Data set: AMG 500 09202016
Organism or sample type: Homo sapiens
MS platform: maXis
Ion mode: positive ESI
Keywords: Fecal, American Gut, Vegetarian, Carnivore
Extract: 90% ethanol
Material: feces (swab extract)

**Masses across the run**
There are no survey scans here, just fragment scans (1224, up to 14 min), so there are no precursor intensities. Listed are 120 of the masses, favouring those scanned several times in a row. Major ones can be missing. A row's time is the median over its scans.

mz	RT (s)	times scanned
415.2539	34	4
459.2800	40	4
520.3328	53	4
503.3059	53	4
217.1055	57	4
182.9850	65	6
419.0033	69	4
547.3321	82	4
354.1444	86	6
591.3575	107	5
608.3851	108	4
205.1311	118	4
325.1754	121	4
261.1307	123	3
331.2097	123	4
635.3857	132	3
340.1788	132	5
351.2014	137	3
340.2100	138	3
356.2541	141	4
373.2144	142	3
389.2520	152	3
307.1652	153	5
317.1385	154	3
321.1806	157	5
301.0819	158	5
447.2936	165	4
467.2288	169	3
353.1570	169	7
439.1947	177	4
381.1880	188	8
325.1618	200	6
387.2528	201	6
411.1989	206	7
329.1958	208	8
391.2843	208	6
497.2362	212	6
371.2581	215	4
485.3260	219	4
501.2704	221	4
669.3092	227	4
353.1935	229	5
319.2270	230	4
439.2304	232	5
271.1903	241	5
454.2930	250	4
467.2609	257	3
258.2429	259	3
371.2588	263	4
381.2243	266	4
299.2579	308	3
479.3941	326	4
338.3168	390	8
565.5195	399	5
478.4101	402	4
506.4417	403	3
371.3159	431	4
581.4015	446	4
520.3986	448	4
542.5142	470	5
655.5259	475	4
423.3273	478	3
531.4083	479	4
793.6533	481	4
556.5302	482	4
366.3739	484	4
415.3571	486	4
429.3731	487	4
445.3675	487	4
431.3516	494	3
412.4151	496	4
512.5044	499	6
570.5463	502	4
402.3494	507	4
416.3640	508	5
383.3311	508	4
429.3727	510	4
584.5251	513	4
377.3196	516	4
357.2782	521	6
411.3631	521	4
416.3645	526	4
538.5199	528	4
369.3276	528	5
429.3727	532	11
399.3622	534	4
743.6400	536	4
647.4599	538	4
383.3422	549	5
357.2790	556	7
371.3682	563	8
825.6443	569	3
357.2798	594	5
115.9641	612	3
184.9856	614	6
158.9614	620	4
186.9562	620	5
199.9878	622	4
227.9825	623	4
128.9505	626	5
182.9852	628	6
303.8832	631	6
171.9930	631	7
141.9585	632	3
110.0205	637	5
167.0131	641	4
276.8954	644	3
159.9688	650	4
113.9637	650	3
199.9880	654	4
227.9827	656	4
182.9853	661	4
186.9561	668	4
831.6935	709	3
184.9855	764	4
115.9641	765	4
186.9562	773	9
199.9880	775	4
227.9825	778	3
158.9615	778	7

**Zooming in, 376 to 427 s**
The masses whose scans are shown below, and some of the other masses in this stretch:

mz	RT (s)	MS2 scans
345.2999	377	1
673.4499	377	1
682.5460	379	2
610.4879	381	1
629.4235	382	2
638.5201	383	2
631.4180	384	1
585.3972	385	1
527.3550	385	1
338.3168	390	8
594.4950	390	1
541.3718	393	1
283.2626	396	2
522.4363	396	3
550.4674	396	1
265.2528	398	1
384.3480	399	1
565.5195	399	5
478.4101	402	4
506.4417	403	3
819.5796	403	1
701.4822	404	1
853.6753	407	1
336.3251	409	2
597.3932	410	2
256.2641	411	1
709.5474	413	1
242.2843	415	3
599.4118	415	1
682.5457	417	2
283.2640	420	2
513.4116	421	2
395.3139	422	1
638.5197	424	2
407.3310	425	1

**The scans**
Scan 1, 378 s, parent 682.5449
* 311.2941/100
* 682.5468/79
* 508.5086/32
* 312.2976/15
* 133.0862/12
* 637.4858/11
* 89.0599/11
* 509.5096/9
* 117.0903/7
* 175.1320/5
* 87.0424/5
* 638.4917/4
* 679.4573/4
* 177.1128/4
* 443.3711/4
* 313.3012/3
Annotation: Ion formula C36H76NO10+; adduct and structure open.
Peaks: 682.5468: C36H76NO10+ precursor | 637.4858: C34H69O10+ loss of C2H7N | 508.5086: C33H66NO2+ | 311.2941: C20H39O2+ | 175.1320: C9H19O3+ | 117.0903: C6H13O2+

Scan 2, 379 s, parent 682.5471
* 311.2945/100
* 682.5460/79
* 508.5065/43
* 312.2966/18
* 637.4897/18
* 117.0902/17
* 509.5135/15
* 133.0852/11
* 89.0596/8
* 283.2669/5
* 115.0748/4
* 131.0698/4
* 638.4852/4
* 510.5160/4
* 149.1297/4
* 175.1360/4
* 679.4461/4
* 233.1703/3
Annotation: Ion formula C36H76NO10+; adduct and structure open.
Peaks: 682.5460: C36H76NO10+ precursor | 637.4897: C34H69O10+ loss of C2H7N | 508.5065: C33H66NO2+ | 311.2945: C20H39O2+ | 131.0698: C6H11O3+ | 117.0902: C6H13O2+ | 115.0748: C6H11O2+

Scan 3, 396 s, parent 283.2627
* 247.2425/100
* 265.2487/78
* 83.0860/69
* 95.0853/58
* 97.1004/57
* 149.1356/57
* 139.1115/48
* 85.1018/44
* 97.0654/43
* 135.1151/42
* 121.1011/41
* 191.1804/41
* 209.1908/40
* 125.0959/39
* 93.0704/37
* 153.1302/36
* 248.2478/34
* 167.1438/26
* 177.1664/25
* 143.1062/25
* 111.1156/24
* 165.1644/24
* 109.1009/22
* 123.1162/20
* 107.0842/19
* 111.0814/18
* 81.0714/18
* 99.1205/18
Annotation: Ion formula C18H35O2+; adduct and structure open. Possibly formed in the source.
Peaks: 247.2425: C18H31+ loss of 2 H2O | 209.1908: C14H25O+ loss of C4H10O | 167.1438: C11H19O+ loss of C7H16O | 165.1644: C12H21+ loss of C6H14O2 | 143.1062: C8H15O2+ loss of C10H20 | 139.1115: C9H15O+ loss of C9H20O | 125.0959: C8H13O+ loss of C10H22O | 123.1162: C9H15+ loss of C9H20O2 | 121.1011: C9H13+ | 111.0814: C7H11O+ loss of C11H24O | 109.1009: C8H13+ loss of C10H22O2 | 97.1004: C7H13+ loss of C11H22O2 | 97.0654: C6H9O+ loss of C12H26O | 95.0853: C7H11+ loss of C11H24O2 | 93.0704: C7H9+ | 85.1018: C6H13+ loss of C12H22O2 | 83.0860: C6H11+

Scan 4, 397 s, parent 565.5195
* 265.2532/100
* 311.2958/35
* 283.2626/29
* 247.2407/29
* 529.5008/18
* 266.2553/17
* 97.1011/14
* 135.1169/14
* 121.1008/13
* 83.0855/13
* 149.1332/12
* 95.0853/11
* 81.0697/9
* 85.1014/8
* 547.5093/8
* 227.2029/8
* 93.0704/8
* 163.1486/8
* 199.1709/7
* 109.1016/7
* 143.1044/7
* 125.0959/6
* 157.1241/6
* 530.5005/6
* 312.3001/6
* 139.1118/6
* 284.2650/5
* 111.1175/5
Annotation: Ion formula C36H69O4+; adduct and structure open.
Peaks: 547.5093: C36H67O3+ loss of H2O | 311.2958: C20H39O2+ | 283.2626: C18H35O2+ | 265.2532: C18H33O+ | 163.1486: C12H19+ | 149.1332: C11H17+ | 139.1118: C9H15O+ | 135.1169: C10H15+ | 125.0959: C8H13O+ | 121.1008: C9H13+ | 111.1175: C8H15+ | 109.1016: C8H13+ | 97.1011: C7H13+ | 95.0853: C7H11+ | 93.0704: C7H9+ | 85.1014: C6H13+ | 83.0855: C6H11+ | 81.0697: C6H9+

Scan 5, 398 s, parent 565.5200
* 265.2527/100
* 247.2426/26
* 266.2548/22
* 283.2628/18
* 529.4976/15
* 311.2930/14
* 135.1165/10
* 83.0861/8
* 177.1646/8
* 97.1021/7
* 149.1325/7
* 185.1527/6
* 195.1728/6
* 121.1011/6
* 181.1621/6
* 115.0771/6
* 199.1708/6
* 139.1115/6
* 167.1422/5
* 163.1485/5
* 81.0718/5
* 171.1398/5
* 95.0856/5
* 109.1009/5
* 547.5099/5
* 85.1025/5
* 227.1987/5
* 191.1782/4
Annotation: Ion formula C36H69O4+; adduct and structure open. Class: Fatty Acyls.
Peaks: 547.5099: C36H67O3+ loss of H2O | 529.4976: C36H65O2+ loss of 2 H2O | 311.2930: C20H39O2+ | 283.2628: C18H35O2+ | 265.2527: C18H33O+ | 247.2426: C18H31+ | 185.1527: C11H21O2+ | 177.1646: C13H21+ | 167.1422: C11H19O+ | 163.1485: C12H19+ | 149.1325: C11H17+ | 139.1115: C9H15O+ | 135.1165: C10H15+ | 121.1011: C9H13+ | 109.1009: C8H13+ | 97.1021: C7H13+ | 95.0856: C7H11+ | 83.0861: C6H11+

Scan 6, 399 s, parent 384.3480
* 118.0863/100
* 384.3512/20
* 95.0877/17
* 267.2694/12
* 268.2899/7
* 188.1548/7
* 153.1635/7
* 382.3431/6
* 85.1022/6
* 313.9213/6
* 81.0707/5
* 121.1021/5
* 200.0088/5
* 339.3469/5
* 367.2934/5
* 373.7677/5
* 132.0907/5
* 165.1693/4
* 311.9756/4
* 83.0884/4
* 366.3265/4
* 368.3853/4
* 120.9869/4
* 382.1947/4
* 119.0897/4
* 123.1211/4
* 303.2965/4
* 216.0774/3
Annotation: Tentatively N-Stearoyl valine, CCCCCCCCCCCCCCCCCC(=O)NC(C(=O)O)C(C)C or a related isomer (C23H45NO3, [M+H]+).
Peaks: 384.3512: C23H46NO3+ precursor | 267.2694: C18H35O+ loss of C5H11NO2 | 153.1635: C11H21+ | 121.1021: C9H13+ | 118.0863: C5H12NO2+ | 81.0707: C6H9+
Structure candidates for C23H45NO3 [M+H]+, most likely first: N-Stearoyl valine, CCCCCCCCCCCCCCCCCC(=O)NC(C(=O)O)C(C)C, p=0.14 | 2-(octadecanoylamino)pentanoic acid, CCCCCCCCCCCCCCCCCC(=O)NC(CCC)C(=O)O, p=0.06 | none of these, p=0.80

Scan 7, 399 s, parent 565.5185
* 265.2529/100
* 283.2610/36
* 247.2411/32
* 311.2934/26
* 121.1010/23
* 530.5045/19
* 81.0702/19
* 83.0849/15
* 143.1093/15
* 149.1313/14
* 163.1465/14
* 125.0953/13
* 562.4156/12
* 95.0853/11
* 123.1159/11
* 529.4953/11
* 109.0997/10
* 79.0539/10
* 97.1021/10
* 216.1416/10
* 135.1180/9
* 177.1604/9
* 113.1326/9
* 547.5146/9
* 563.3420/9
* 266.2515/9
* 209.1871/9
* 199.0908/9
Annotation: Ion formula C36H69O4+; adduct and structure open.
Peaks: 530.5045: C36H66O2+• | 311.2934: C20H39O2+ | 265.2529: C18H33O+ | 247.2411: C18H31+ | 125.0953: C8H13O+ | 123.1159: C9H15+ | 121.1010: C9H13+ | 113.1326: C8H17+ | 97.1021: C7H13+ | 95.0853: C7H11+ | 83.0849: C6H11+ | 81.0702: C6H9+ | 79.0539: C6H7+

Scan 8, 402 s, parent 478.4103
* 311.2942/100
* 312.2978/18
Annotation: Ion formula C26H56NO6+; adduct and structure open. Some main peaks are unassigned, so the spectrum may be mixed.

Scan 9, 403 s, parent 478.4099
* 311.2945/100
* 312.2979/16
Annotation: Ion formula C26H56NO6+; adduct and structure open. Some main peaks are unassigned, so the spectrum may be mixed.

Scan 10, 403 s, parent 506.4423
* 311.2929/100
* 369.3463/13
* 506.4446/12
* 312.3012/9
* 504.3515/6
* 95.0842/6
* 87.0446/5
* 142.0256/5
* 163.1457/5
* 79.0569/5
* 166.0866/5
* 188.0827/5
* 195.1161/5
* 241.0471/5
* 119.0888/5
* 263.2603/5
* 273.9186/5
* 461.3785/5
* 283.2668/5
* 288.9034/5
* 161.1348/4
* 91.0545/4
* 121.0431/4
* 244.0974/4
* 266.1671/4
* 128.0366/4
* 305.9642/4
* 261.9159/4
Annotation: Small ions: 166.0866 C9H12NO2+, 87.0446 C4H7O2+. No formula scored well. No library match.

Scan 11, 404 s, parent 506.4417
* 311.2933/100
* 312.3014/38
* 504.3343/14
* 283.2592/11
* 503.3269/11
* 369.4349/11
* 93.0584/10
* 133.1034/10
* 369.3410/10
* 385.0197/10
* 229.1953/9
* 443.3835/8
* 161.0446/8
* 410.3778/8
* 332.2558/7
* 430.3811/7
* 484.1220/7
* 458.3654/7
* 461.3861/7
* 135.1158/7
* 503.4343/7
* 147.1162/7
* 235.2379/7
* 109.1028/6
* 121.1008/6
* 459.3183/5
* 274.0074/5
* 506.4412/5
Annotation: Small ions: 161.0446 C6H9O5+, 147.1162 C11H15+, 121.1008 C9H13+. No formula scored well. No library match.

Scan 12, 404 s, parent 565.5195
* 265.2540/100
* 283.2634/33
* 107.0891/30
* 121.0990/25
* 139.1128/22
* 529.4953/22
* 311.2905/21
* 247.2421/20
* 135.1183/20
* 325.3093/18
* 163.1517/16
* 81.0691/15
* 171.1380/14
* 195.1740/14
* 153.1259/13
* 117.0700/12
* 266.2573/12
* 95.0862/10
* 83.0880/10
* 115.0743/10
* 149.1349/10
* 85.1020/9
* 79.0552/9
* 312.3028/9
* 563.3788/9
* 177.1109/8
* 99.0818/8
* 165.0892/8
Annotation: Ion formula C36H69O4+; adduct and structure open.

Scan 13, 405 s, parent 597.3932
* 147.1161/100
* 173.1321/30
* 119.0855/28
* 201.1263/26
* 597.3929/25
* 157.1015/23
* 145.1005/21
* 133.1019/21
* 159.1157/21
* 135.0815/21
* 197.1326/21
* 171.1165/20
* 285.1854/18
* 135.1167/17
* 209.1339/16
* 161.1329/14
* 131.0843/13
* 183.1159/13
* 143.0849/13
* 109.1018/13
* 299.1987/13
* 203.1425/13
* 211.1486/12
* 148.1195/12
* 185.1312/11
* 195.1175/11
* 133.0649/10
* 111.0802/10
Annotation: Ion formula C40H53O4+; adduct and structure open. Class: Prenol lipids.
Peaks: 597.3929: C40H53O4+ precursor | 285.1854: C19H25O2+ | 211.1486: C16H19+ | 203.1425: C14H19O+ | 197.1326: C15H17+ | 195.1175: C15H15+ | 183.1159: C14H15+ | 173.1321: C13H17+ | 171.1165: C13H15+ | 161.1329: C12H17+ | 157.1015: C12H13+ | 147.1161: C11H15+ | 145.1005: C11H13+ | 143.0849: C11H11+ | 135.1167: C10H15+ | 133.1019: C10H13+ | 133.0649: C9H9O+ | 119.0855: C9H11+ | 111.0802: C7H11O+ | 109.1018: C8H13+

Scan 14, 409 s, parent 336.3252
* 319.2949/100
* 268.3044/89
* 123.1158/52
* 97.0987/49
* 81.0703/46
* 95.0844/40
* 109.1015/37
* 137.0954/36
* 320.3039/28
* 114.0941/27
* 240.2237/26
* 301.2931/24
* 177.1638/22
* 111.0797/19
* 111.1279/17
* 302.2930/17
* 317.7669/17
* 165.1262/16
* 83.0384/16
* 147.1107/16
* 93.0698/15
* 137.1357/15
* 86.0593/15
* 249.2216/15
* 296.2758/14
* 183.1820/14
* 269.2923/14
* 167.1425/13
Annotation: Ion formula C22H42NO+; adduct and structure open.

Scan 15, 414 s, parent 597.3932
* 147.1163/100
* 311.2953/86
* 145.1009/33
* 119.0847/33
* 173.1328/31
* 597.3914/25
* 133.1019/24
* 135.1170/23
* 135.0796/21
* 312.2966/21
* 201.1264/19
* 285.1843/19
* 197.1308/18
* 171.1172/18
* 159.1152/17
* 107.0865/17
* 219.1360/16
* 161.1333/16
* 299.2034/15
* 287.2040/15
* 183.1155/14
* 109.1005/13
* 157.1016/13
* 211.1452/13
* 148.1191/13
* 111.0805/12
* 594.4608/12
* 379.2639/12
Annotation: Ion formula C40H53O4+; adduct and structure open.
Peaks: 597.3914: C40H53O4+ precursor | 379.2639: C26H35O2+ | 311.2953: C20H39O2+ | 285.1843: C19H25O2+ | 201.1264: C14H17O+ | 173.1328: C13H17+ | 171.1172: C13H15+ | 161.1333: C12H17+ | 157.1016: C12H13+ | 147.1163: C11H15+ | 145.1009: C11H13+ | 135.1170: C10H15+ | 135.0796: C9H11O+ | 133.1019: C10H13+ | 119.0847: C9H11+ | 111.0805: C7H11O+ | 109.1005: C8H13+

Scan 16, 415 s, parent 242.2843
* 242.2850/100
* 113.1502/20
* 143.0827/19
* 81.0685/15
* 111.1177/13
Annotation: Ion formula C16H36N+; adduct and structure open.

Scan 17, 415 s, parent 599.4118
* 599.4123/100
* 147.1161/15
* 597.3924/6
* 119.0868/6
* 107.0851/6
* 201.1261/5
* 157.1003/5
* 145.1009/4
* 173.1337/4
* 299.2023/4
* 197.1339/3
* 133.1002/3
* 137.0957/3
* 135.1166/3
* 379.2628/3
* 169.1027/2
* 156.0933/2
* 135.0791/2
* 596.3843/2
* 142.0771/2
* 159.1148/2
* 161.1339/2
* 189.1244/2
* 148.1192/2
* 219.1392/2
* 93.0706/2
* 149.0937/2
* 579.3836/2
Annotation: Ion formula C40H55O4+; adduct and structure open. Class: Prenol lipids.
Peaks: 599.4123: C40H55O4+ precursor | 379.2628: C26H35O2+ | 157.1003: C12H13+ | 156.0933: C12H12+• | 147.1161: C11H15+ | 145.1009: C11H13+ | 142.0771: C11H10+• | 137.0957: C9H13O+ | 135.1166: C10H15+ | 133.1002: C10H13+ | 107.0851: C8H11+ | 93.0706: C7H9+

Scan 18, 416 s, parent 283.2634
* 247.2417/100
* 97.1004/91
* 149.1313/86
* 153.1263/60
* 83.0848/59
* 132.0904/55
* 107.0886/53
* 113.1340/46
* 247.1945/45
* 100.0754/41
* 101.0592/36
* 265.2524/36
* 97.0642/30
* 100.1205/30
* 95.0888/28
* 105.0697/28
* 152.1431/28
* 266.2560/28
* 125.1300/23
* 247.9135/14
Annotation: Ion formula C18H35O2+; adduct and structure open.

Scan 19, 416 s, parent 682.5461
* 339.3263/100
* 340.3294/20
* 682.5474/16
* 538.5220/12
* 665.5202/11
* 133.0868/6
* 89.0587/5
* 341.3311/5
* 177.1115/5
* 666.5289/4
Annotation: Ion C36H76NO10+, likely [M+NH4]+ of C36H72O10; structure open.
Peaks: 682.5474: C36H76NO10+ precursor | 665.5202: C36H73O10+ loss of NH3 | 339.3263: C22H43O2+
Structure candidates for C36H72O10 [M+NH4]+, most likely first: CCCCCCCCCCCCCCCCCCCC(=O)OCCOCCOCCOCCOCCOCCOCCOCCO (in silico), p=0.18 | CCCCCCCCC=CCCCCCCCCOCCOCCOCCOCCOCCOCCOCCOCCOCCO, p=0.05 | none of these, p=0.77

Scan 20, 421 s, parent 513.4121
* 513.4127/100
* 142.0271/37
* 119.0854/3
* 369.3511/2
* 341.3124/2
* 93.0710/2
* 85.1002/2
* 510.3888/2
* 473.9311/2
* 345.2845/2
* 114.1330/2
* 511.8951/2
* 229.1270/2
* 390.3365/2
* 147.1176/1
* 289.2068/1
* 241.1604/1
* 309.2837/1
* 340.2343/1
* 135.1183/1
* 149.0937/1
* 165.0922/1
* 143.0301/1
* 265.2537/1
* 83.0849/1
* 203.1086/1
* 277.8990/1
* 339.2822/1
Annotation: Tentative composition C28H58NaO6+. This ion alone may not settle the call.

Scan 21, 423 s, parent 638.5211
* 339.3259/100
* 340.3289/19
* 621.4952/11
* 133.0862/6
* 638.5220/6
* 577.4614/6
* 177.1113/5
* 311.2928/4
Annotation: Ion C34H72NO9+, likely [M+NH4]+ of C34H68O9; structure open.
Peaks: 638.5220: C34H72NO9+ precursor | 621.4952: C34H69O9+ loss of NH3 | 339.3259: C22H43O2+
Structure candidates for C34H68O9 [M+NH4]+, most likely first: CCCCCCCCCCCCCCCCCCCC(=O)OCCOCCOCCOCCOCCOCCOCCO (in silico), p=0.18 | CCCCCCCCC=CCCCCCCCCOCCOCCOCCOCCOCCOCCOCCOCCO, p=0.07 | none of these, p=0.75

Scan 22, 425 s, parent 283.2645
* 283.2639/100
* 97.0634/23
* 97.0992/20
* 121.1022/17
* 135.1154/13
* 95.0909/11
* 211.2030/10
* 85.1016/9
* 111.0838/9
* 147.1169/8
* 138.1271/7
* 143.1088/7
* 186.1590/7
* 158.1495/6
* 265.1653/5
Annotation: Tentative composition C18H35O2+. This scan alone may not settle the call.

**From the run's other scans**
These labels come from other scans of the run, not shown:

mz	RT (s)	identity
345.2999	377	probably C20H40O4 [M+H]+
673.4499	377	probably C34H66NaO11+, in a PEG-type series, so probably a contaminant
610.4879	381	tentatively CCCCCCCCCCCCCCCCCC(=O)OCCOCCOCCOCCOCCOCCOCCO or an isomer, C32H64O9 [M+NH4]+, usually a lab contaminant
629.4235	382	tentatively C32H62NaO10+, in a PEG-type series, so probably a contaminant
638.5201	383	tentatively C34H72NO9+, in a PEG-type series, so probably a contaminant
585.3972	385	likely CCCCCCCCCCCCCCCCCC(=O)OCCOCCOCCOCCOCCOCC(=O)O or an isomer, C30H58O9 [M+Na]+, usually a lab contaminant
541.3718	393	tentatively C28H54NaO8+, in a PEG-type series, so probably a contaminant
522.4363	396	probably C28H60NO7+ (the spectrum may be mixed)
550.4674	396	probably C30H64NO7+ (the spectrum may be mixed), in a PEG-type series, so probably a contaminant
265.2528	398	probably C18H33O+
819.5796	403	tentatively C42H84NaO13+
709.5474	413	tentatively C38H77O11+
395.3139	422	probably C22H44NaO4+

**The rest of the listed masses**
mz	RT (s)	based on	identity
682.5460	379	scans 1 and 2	C36H76NO10+, in a PEG-type series, so probably a contaminant
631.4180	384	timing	probably [M+K]+ of the molecule that gives 610.4879 (tentatively CCCCCCCCCCCCCCCCCC(=O)OCCOCCOCCOCCOCCOCCOCCO or an isomer), usually a lab contaminant
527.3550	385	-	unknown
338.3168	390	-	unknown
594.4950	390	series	likely a PEG-type polymer or detergent, one of a series with steps of C2H4O
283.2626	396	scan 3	C18H35O2+
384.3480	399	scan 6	tentatively N-Stearoyl valine or an isomer, C23H45NO3 [M+H]+
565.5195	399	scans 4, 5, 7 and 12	C36H69O4+
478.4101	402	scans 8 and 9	probably C26H56NO6+ (the spectrum may be mixed)
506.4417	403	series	likely a PEG-type polymer or detergent, one of a series with steps of C2H4O
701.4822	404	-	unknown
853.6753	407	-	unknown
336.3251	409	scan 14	probably C22H42NO+
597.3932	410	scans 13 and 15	C40H53O4+
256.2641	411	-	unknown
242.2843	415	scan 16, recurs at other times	probably C16H36N+ (perhaps background, or a peak's tail)
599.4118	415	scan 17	C40H55O4+
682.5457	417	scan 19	probably C36H72O10 [M+NH4]+
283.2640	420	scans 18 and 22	probably C18H35O2+
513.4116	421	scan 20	tentatively C28H58NaO6+
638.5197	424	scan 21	probably C34H68O9 [M+NH4]+
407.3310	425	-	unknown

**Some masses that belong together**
- At 381 s, 2 masses probably come from one molecule, tentatively CCCCCCCCCCCCCCCCCC(=O)OCCOCCOCCOCCOCCOCCOCCO or an isomer (C32H64O9), usually a lab contaminant: 610.4879 [M+NH4]+ and 631.4180 [M+K]+.